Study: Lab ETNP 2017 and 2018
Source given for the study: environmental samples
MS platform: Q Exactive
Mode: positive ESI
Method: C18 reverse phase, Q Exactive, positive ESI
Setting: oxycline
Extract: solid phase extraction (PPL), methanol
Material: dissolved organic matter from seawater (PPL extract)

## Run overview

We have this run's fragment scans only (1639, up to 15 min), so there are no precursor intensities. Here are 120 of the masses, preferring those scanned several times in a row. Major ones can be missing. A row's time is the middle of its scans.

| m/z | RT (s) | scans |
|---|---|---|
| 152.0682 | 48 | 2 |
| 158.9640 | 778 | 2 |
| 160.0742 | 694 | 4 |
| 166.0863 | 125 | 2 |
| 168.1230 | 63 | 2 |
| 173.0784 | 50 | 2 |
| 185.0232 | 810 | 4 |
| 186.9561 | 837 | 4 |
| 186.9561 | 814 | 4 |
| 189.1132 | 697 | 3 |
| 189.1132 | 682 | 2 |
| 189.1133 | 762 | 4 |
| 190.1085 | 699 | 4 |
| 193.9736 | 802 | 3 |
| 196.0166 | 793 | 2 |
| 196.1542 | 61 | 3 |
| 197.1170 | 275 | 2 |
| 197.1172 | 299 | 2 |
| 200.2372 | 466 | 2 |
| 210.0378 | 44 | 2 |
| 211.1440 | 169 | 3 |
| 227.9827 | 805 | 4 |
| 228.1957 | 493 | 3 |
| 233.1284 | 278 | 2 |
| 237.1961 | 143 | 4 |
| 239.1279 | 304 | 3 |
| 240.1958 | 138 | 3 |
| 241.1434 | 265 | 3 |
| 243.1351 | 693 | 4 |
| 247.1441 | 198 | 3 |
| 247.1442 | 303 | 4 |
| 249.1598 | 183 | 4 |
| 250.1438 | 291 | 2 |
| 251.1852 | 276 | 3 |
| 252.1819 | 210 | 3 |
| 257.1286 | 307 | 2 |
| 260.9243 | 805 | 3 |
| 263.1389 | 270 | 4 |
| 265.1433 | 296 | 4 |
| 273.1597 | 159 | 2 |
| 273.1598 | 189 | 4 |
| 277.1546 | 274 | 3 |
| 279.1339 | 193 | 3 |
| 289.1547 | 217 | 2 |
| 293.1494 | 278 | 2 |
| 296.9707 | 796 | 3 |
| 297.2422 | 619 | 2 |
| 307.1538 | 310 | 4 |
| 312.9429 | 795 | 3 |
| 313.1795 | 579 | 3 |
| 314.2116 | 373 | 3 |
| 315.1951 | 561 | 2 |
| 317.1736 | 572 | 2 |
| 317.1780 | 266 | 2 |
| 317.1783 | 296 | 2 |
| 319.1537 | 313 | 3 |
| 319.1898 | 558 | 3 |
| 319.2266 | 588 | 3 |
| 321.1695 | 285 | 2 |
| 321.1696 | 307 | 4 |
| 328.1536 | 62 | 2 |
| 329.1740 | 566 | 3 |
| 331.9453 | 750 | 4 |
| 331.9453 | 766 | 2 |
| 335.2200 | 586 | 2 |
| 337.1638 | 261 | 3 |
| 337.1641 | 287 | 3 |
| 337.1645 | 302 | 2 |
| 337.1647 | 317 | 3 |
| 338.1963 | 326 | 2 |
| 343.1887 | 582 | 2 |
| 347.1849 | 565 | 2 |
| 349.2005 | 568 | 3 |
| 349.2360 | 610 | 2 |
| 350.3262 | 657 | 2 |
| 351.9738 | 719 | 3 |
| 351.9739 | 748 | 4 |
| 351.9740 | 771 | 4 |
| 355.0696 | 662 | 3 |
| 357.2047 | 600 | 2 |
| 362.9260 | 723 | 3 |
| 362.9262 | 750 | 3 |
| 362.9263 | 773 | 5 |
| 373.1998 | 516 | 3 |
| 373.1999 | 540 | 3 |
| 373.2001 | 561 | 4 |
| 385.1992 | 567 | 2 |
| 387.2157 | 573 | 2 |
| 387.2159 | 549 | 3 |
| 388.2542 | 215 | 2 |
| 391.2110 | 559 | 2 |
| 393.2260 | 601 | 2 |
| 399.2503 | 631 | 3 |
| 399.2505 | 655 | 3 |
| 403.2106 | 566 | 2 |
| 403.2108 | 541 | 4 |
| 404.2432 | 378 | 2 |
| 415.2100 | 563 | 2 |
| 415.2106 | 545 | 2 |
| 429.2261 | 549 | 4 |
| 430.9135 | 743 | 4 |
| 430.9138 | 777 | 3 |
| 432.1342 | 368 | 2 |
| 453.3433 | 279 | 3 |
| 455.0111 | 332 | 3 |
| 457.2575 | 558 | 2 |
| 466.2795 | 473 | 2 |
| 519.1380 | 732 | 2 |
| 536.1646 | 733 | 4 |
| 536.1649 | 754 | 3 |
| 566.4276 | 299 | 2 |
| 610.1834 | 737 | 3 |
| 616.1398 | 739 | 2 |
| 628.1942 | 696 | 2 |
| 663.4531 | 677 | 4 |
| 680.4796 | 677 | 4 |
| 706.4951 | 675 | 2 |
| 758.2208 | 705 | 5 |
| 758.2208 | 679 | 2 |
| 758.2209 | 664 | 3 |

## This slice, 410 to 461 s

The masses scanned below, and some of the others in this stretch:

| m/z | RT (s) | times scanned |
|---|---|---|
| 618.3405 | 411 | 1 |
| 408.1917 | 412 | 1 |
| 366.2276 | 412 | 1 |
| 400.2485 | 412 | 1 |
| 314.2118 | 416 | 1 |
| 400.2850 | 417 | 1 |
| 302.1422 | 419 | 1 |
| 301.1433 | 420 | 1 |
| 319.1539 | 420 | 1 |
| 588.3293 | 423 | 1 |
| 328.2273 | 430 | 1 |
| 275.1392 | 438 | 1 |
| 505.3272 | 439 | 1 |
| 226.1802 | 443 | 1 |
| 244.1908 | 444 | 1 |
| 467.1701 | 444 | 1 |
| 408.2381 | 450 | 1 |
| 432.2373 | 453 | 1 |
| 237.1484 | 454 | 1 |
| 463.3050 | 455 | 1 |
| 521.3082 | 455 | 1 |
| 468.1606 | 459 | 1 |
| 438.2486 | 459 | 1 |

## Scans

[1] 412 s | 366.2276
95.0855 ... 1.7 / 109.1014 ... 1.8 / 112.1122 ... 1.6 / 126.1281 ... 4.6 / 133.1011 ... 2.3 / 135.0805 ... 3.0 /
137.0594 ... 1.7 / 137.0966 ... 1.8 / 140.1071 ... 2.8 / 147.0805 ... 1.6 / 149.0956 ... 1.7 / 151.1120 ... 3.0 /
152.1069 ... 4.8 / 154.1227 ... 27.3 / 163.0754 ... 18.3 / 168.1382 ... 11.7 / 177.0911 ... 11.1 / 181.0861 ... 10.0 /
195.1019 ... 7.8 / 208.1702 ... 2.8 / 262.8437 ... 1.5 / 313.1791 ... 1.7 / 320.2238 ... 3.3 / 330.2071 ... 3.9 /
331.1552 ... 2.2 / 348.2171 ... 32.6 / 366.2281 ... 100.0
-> The ion is C20H32NO5+. (p = 1.00).
Peak assignments:
95.0855 = C7H11+
109.1014 = C8H13+
112.1122 = C7H14N+
126.1281 = C8H16N+
133.1011 = C10H13+
135.0805 = C9H11O+
137.0594 = C8H9O2+
137.0966 = C9H13O+
140.1071 = C8H14NO+
147.0805 = C10H11O+
149.0956 = C10H13O+
151.1120 = C10H15O+
152.1069 = C9H14NO+
154.1227 = C9H16NO+
163.0754 = C10H11O2+
168.1382 = C10H18NO+
177.0911 = C11H13O2+
181.0861 = C10H13O3+
195.1019 = C11H15O3+
208.1702 = C13H22NO+
313.1791 = C20H25O3+
330.2071 = C20H28NO3+
348.2171 = C20H30NO4+
366.2281 = C20H32NO5+ precursor

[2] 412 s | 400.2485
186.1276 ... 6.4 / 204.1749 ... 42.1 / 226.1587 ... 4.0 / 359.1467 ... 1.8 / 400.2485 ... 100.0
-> Candidate ion formulas, none certain: C24H34NO4+, score 0.79. Top candidate: [M+H]+ of C24H33NO4. Assuming C24H34NO4+: fragments: 226.1587 C16H20N+, 204.1749 C14H22N+, 186.1276 C13H16N+. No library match.

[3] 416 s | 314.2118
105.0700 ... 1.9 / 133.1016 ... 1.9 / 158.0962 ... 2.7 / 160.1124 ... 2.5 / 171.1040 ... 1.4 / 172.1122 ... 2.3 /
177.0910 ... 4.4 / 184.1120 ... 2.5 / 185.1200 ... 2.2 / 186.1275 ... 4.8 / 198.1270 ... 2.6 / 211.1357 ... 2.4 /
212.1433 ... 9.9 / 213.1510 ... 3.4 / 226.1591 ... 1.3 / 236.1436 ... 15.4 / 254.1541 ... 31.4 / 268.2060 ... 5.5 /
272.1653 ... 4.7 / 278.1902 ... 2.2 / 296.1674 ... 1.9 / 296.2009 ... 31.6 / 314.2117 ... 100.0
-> The ion is C20H28NO2+. (p = 0.99).
Peak assignments:
105.0700 = C8H9+
133.1016 = C10H13+
158.0962 = C11H12N+
160.1124 = C11H14N+
172.1122 = C12H14N+
177.0910 = C11H13O2+
184.1120 = C13H14N+
186.1275 = C13H16N+
198.1270 = C14H16N+
212.1433 = C15H18N+
213.1510 = C15H19N+•
226.1591 = C16H20N+
236.1436 = C17H18N+
254.1541 = C17H20NO+
268.2060 = C19H26N+
272.1653 = C17H22NO2+
278.1902 = C20H24N+
296.2009 = C20H26NO+
314.2117 = C20H28NO2+ precursor

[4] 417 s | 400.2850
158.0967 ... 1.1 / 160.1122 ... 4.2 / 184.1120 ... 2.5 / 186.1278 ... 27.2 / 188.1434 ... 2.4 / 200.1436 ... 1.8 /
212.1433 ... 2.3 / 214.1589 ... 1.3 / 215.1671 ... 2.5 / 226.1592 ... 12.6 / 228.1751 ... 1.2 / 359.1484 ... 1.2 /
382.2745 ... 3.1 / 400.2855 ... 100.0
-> Tentative composition C25H38NO3+. (p = 0.64).
Peak assignments:
158.0967 = C11H12N+
160.1122 = C11H14N+
184.1120 = C13H14N+
186.1278 = C13H16N+
188.1434 = C13H18N+
200.1436 = C14H18N+
212.1433 = C15H18N+
214.1589 = C15H20N+
226.1592 = C16H20N+
228.1751 = C16H22N+
382.2745 = C25H36NO2+
400.2855 = C25H38NO3+ precursor

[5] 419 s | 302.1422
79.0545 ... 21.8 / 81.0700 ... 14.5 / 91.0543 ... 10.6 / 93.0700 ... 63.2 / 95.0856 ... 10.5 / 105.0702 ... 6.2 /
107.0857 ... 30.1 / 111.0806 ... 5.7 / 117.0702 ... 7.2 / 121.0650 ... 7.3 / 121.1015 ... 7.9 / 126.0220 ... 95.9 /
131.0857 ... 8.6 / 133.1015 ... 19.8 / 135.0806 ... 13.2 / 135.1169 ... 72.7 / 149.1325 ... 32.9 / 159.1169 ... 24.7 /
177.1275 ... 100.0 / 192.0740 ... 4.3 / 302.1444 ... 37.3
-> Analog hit: FA 18:3 amide of taurine | [M+H]+ | delta -84.0939 | -C6H12. Formula C14H23NO4S, [M+H]+. Treat the relationship as a lead only.
Peak assignments:
79.0545 = C6H7+
81.0700 = C6H9+
93.0700 = C7H9+
95.0856 = C7H11+
105.0702 = C8H9+
107.0857 = C8H11+
117.0702 = C9H9+
121.0650 = C8H9O+
121.1015 = C9H13+
126.0220 = C2H8NO3S+
131.0857 = C10H11+
133.1015 = C10H13+
135.1169 = C10H15+
149.1325 = C11H17+
159.1169 = C12H15+
177.1275 = C12H17O+
302.1444 = C14H24NO4S+ precursor

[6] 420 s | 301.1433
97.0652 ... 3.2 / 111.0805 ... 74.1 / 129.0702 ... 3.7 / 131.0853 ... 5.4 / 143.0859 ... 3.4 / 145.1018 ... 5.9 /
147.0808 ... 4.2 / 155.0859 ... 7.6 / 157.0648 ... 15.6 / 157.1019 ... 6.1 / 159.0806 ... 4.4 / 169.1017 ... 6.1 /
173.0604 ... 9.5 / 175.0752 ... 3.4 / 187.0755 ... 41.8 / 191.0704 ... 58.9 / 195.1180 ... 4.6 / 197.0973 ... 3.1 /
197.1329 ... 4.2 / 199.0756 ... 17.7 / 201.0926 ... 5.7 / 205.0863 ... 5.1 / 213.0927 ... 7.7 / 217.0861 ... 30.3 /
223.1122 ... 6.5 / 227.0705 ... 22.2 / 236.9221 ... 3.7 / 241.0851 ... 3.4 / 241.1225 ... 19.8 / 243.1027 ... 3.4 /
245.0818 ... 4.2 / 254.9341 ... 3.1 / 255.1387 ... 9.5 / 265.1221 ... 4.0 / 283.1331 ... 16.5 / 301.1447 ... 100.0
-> The ion is C18H21O4+. (p = 1.00).
Peak assignments:
97.0652 = C6H9O+
111.0805 = C7H11O+
129.0702 = C10H9+
131.0853 = C10H11+
143.0859 = C11H11+
145.1018 = C11H13+
147.0808 = C10H11O+
155.0859 = C12H11+
157.0648 = C11H9O+
157.1019 = C12H13+
159.0806 = C11H11O+
169.1017 = C13H13+
173.0604 = C11H9O2+
175.0752 = C11H11O2+
187.0755 = C12H11O2+
191.0704 = C11H11O3+
197.1329 = C15H17+
199.0756 = C13H11O2+
205.0863 = C12H13O3+
217.0861 = C13H13O3+
223.1122 = C16H15O+
227.0705 = C14H11O3+
241.0851 = C15H13O3+
241.1225 = C16H17O2+
245.0818 = C14H13O4+
255.1387 = C17H19O2+
265.1221 = C18H17O2+
283.1331 = C18H19O3+
301.1447 = C18H21O4+ precursor

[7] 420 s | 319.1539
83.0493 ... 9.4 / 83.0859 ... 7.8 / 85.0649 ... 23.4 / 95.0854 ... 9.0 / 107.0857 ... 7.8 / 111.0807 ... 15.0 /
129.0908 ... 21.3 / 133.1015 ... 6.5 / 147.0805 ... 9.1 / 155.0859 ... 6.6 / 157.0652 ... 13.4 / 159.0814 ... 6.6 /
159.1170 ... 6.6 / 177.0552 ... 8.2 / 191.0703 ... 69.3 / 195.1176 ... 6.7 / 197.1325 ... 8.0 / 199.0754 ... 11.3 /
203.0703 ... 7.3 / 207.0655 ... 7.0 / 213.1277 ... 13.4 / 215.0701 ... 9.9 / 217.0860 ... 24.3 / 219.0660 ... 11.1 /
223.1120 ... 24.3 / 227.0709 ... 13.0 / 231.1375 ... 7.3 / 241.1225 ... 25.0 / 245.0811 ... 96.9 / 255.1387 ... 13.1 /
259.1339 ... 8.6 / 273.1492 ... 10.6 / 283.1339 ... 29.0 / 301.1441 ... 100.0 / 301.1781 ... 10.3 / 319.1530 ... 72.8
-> The ion is C18H23O5+. (p = 1.00).
Peak assignments:
83.0493 = C5H7O+
83.0859 = C6H11+
85.0649 = C5H9O+
95.0854 = C7H11+
107.0857 = C8H11+
111.0807 = C7H11O+
129.0908 = C7H13O2+
133.1015 = C10H13+
147.0805 = C10H11O+
155.0859 = C12H11+
157.0652 = C11H9O+
159.0814 = C11H11O+
159.1170 = C12H15+
177.0552 = C10H9O3+
191.0703 = C11H11O3+
195.1176 = C15H15+
197.1325 = C15H17+
199.0754 = C13H11O2+
203.0703 = C12H11O3+
207.0655 = C11H11O4+
213.1277 = C15H17O+
215.0701 = C13H11O3+
217.0860 = C13H13O3+
219.0660 = C12H11O4+
223.1120 = C16H15O+
231.1375 = C15H19O2+
241.1225 = C16H17O2+
245.0811 = C14H13O4+
255.1387 = C17H19O2+
259.1339 = C16H19O3+
273.1492 = C17H21O3+
283.1339 = C18H19O3+
301.1441 = C18H21O4+
319.1530 = C18H23O5+ precursor

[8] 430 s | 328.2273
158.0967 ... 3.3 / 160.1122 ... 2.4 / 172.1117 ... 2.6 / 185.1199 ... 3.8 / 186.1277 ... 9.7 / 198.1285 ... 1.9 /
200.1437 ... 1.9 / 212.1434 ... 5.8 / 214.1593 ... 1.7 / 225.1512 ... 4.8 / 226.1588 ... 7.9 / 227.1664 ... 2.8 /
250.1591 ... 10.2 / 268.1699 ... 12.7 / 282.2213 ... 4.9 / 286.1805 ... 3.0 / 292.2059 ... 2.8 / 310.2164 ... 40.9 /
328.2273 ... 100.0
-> Ion C21H30NO2+, likely [M+H]+ of C21H29NO2; structure open. (p = 0.83).
Peak assignments:
158.0967 = C11H12N+
160.1122 = C11H14N+
172.1117 = C12H14N+
186.1277 = C13H16N+
198.1285 = C14H16N+
200.1437 = C14H18N+
212.1434 = C15H18N+
214.1593 = C15H20N+
225.1512 = C16H19N+•
226.1588 = C16H20N+
250.1591 = C18H20N+
268.1699 = C18H22NO+
282.2213 = C20H28N+
286.1805 = C18H24NO2+
292.2059 = C21H26N+
310.2164 = C21H28NO+
328.2273 = C21H30NO2+ precursor

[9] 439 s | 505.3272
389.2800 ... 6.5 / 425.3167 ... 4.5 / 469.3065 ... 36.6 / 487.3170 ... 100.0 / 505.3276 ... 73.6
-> The ion is C28H45N2O6+. (p = 0.97).
Peak assignments:
389.2800 = C23H37N2O3+
425.3167 = C27H41N2O2+
469.3065 = C28H41N2O4+
487.3170 = C28H43N2O5+
505.3276 = C28H45N2O6+ precursor

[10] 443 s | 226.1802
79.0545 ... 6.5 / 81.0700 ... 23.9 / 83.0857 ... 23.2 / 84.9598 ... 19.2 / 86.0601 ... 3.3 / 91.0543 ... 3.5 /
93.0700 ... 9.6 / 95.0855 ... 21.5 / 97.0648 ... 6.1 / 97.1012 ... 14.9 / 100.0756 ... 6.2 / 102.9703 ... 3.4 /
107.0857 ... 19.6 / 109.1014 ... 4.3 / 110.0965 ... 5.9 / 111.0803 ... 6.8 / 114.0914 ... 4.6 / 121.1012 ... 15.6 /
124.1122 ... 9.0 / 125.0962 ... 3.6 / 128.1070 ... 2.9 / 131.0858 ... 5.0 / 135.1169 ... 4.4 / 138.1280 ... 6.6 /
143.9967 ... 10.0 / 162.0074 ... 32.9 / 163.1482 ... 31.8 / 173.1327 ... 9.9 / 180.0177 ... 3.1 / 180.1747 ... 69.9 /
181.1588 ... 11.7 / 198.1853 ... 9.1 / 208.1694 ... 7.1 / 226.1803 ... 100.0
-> The ion is C13H24NO2+. (p = 1.00).
Structure candidates, most likely first:
13-amino-13-oxotridecanoic acid, NC(=O)CCCCCCCCCCCC(=O)O as [M+H-H2O]+ (in silico): 0.07
12-cyanododecanoic acid, N#CCCCCCCCCCCCC(=O)O as [M+H]+: 0.04
something else: 0.89
Peak assignments:
79.0545 = C6H7+
81.0700 = C6H9+
83.0857 = C6H11+
86.0601 = C4H8NO+
91.0543 = C7H7+
93.0700 = C7H9+
95.0855 = C7H11+
97.0648 = C6H9O+
97.1012 = C7H13+
100.0756 = C5H10NO+
107.0857 = C8H11+
109.1014 = C8H13+
110.0965 = C7H12N+
111.0803 = C7H11O+
114.0914 = C6H12NO+
121.1012 = C9H13+
124.1122 = C8H14N+
125.0962 = C8H13O+
128.1070 = C7H14NO+
131.0858 = C10H11+
135.1169 = C10H15+
138.1280 = C9H16N+
163.1482 = C12H19+
173.1327 = C13H17+
180.1747 = C12H22N+
181.1588 = C12H21O+
198.1853 = C12H24NO+
208.1694 = C13H22NO+
226.1803 = C13H24NO2+ precursor

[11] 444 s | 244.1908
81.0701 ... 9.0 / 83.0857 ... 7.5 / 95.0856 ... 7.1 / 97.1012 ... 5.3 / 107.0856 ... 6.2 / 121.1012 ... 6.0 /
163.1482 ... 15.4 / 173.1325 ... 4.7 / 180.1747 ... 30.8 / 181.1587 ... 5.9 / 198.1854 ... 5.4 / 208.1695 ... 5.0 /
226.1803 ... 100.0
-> Ion C13H26NO3+, likely [M+H]+ of C13H25NO3; structure open. (p = 0.99).
Structure candidates for C13H25NO3 [M+H]+, most likely first:
13-amino-13-oxotridecanoic acid, NC(=O)CCCCCCCCCCCC(=O)O (in silico): 0.21
something else: 0.79
Peak assignments:
81.0701 = C6H9+
83.0857 = C6H11+
95.0856 = C7H11+
97.1012 = C7H13+
107.0856 = C8H11+
121.1012 = C9H13+
163.1482 = C12H19+
173.1325 = C13H17+
180.1747 = C12H22N+
181.1587 = C12H21O+
198.1854 = C12H24NO+
208.1695 = C13H22NO+
226.1803 = C13H24NO2+

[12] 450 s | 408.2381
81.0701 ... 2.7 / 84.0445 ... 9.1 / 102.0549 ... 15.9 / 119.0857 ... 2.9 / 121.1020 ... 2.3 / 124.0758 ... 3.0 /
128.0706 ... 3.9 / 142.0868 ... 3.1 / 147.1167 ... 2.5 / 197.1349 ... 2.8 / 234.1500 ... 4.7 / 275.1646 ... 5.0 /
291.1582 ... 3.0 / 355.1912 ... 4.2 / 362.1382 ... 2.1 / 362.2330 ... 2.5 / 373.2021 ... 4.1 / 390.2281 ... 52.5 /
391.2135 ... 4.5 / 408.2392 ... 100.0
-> The ion is C22H34NO6+. (p = 0.99).
Peak assignments:
81.0701 = C6H9+
84.0445 = C4H6NO+
102.0549 = C4H8NO2+
119.0857 = C9H11+
121.1020 = C9H13+
124.0758 = C7H10NO+
128.0706 = C6H10NO2+
142.0868 = C7H12NO2+
147.1167 = C11H15+
275.1646 = C17H23O3+
291.1582 = C17H23O4+
355.1912 = C22H27O4+
362.2330 = C21H32NO4+
373.2021 = C22H29O5+
390.2281 = C22H32NO5+
408.2392 = C22H34NO6+ precursor

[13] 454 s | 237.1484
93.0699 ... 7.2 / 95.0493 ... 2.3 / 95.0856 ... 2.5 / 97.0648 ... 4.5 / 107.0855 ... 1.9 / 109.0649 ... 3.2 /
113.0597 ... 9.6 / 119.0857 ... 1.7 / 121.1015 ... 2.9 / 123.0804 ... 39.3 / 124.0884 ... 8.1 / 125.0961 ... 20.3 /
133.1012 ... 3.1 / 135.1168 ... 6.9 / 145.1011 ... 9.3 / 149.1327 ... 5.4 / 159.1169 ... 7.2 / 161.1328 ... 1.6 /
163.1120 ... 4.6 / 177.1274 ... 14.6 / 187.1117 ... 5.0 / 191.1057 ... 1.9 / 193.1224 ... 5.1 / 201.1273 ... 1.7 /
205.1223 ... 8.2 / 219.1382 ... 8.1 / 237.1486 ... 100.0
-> The ion is C14H21O3+. (p = 1.00).
Peak assignments:
93.0699 = C7H9+
95.0493 = C6H7O+
95.0856 = C7H11+
97.0648 = C6H9O+
107.0855 = C8H11+
109.0649 = C7H9O+
113.0597 = C6H9O2+
119.0857 = C9H11+
121.1015 = C9H13+
123.0804 = C8H11O+
125.0961 = C8H13O+
133.1012 = C10H13+
135.1168 = C10H15+
145.1011 = C11H13+
149.1327 = C11H17+
159.1169 = C12H15+
161.1328 = C12H17+
163.1120 = C11H15O+
177.1274 = C12H17O+
187.1117 = C13H15O+
193.1224 = C12H17O2+
201.1273 = C14H17O+
205.1223 = C13H17O2+
219.1382 = C14H19O2+
237.1486 = C14H21O3+ precursor

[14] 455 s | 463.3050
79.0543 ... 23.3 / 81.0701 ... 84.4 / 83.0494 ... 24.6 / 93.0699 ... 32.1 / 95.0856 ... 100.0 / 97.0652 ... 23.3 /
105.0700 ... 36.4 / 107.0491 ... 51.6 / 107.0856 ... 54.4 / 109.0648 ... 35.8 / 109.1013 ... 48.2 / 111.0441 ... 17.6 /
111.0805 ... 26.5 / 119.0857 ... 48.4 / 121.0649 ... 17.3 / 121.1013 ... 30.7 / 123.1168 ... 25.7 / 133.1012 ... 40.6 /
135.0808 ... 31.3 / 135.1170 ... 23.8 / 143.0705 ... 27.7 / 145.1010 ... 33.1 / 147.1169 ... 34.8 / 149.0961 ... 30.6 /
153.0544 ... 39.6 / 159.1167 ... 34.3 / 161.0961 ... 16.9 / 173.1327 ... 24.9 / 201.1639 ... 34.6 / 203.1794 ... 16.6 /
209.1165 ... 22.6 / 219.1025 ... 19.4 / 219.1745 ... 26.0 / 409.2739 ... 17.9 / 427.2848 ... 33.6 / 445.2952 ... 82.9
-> The ion is C27H43O6+. (p = 1.00).
Peak assignments:
79.0543 = C6H7+
81.0701 = C6H9+
83.0494 = C5H7O+
93.0699 = C7H9+
95.0856 = C7H11+
97.0652 = C6H9O+
105.0700 = C8H9+
107.0491 = C7H7O+
107.0856 = C8H11+
109.0648 = C7H9O+
109.1013 = C8H13+
111.0441 = C6H7O2+
111.0805 = C7H11O+
119.0857 = C9H11+
121.0649 = C8H9O+
121.1013 = C9H13+
123.1168 = C9H15+
133.1012 = C10H13+
135.0808 = C9H11O+
135.1170 = C10H15+
143.0705 = C7H11O3+
145.1010 = C11H13+
147.1169 = C11H15+
149.0961 = C10H13O+
153.0544 = C8H9O3+
159.1167 = C12H15+
161.0961 = C11H13O+
173.1327 = C13H17+
201.1639 = C15H21+
203.1794 = C15H23+
209.1165 = C12H17O3+
219.1025 = C13H15O3+
219.1745 = C15H23O+
409.2739 = C27H37O3+
427.2848 = C27H39O4+
445.2952 = C27H41O5+

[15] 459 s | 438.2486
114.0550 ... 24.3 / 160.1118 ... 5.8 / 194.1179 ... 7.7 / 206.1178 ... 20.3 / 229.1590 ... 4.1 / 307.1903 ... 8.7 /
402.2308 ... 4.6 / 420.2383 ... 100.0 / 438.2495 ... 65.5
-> The ion is C23H36NO7+. (p = 1.00).
Peak assignments:
114.0550 = C5H8NO2+
160.1118 = C11H14N+
194.1179 = C11H16NO2+
206.1178 = C12H16NO2+
229.1590 = C16H21O+
307.1903 = C18H27O4+
420.2383 = C23H34NO6+
438.2495 = C23H36NO7+ precursor

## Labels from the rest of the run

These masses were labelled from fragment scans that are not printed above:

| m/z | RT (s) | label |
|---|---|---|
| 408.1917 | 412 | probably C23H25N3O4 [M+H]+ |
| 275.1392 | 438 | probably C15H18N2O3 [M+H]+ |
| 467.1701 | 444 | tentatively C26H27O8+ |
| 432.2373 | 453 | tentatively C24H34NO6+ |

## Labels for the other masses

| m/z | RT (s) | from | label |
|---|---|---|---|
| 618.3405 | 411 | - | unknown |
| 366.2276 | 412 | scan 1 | C20H32NO5+ |
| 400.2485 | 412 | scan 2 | unknown |
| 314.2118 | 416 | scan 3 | C20H28NO2+ |
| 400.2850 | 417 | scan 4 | tentatively C25H38NO3+ |
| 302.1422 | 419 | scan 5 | probably C14H23NO4S [M+H]+ |
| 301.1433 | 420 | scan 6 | C18H21O4+ |
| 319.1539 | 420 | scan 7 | C18H23O5+ |
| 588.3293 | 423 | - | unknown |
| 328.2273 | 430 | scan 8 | probably C21H29NO2 [M+H]+ |
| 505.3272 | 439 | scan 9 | C28H45N2O6+ |
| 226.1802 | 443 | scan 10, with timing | probably [M+H-H2O]+ of the molecule that gives 244.1908 (C13H25NO3) |
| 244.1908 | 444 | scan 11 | probably C13H25NO3 [M+H]+ |
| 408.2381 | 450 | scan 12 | C22H34NO6+ |
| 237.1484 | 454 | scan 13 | C14H21O3+ |
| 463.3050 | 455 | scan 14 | C27H43O6+ |
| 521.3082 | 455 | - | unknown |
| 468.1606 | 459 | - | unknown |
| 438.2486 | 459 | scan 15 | C23H36NO7+ |

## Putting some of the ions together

- At 444 s, 2 masses probably come from one molecule, C13H25NO3: 244.1908 [M+H]+ and 226.1802 [M+H-H2O]+.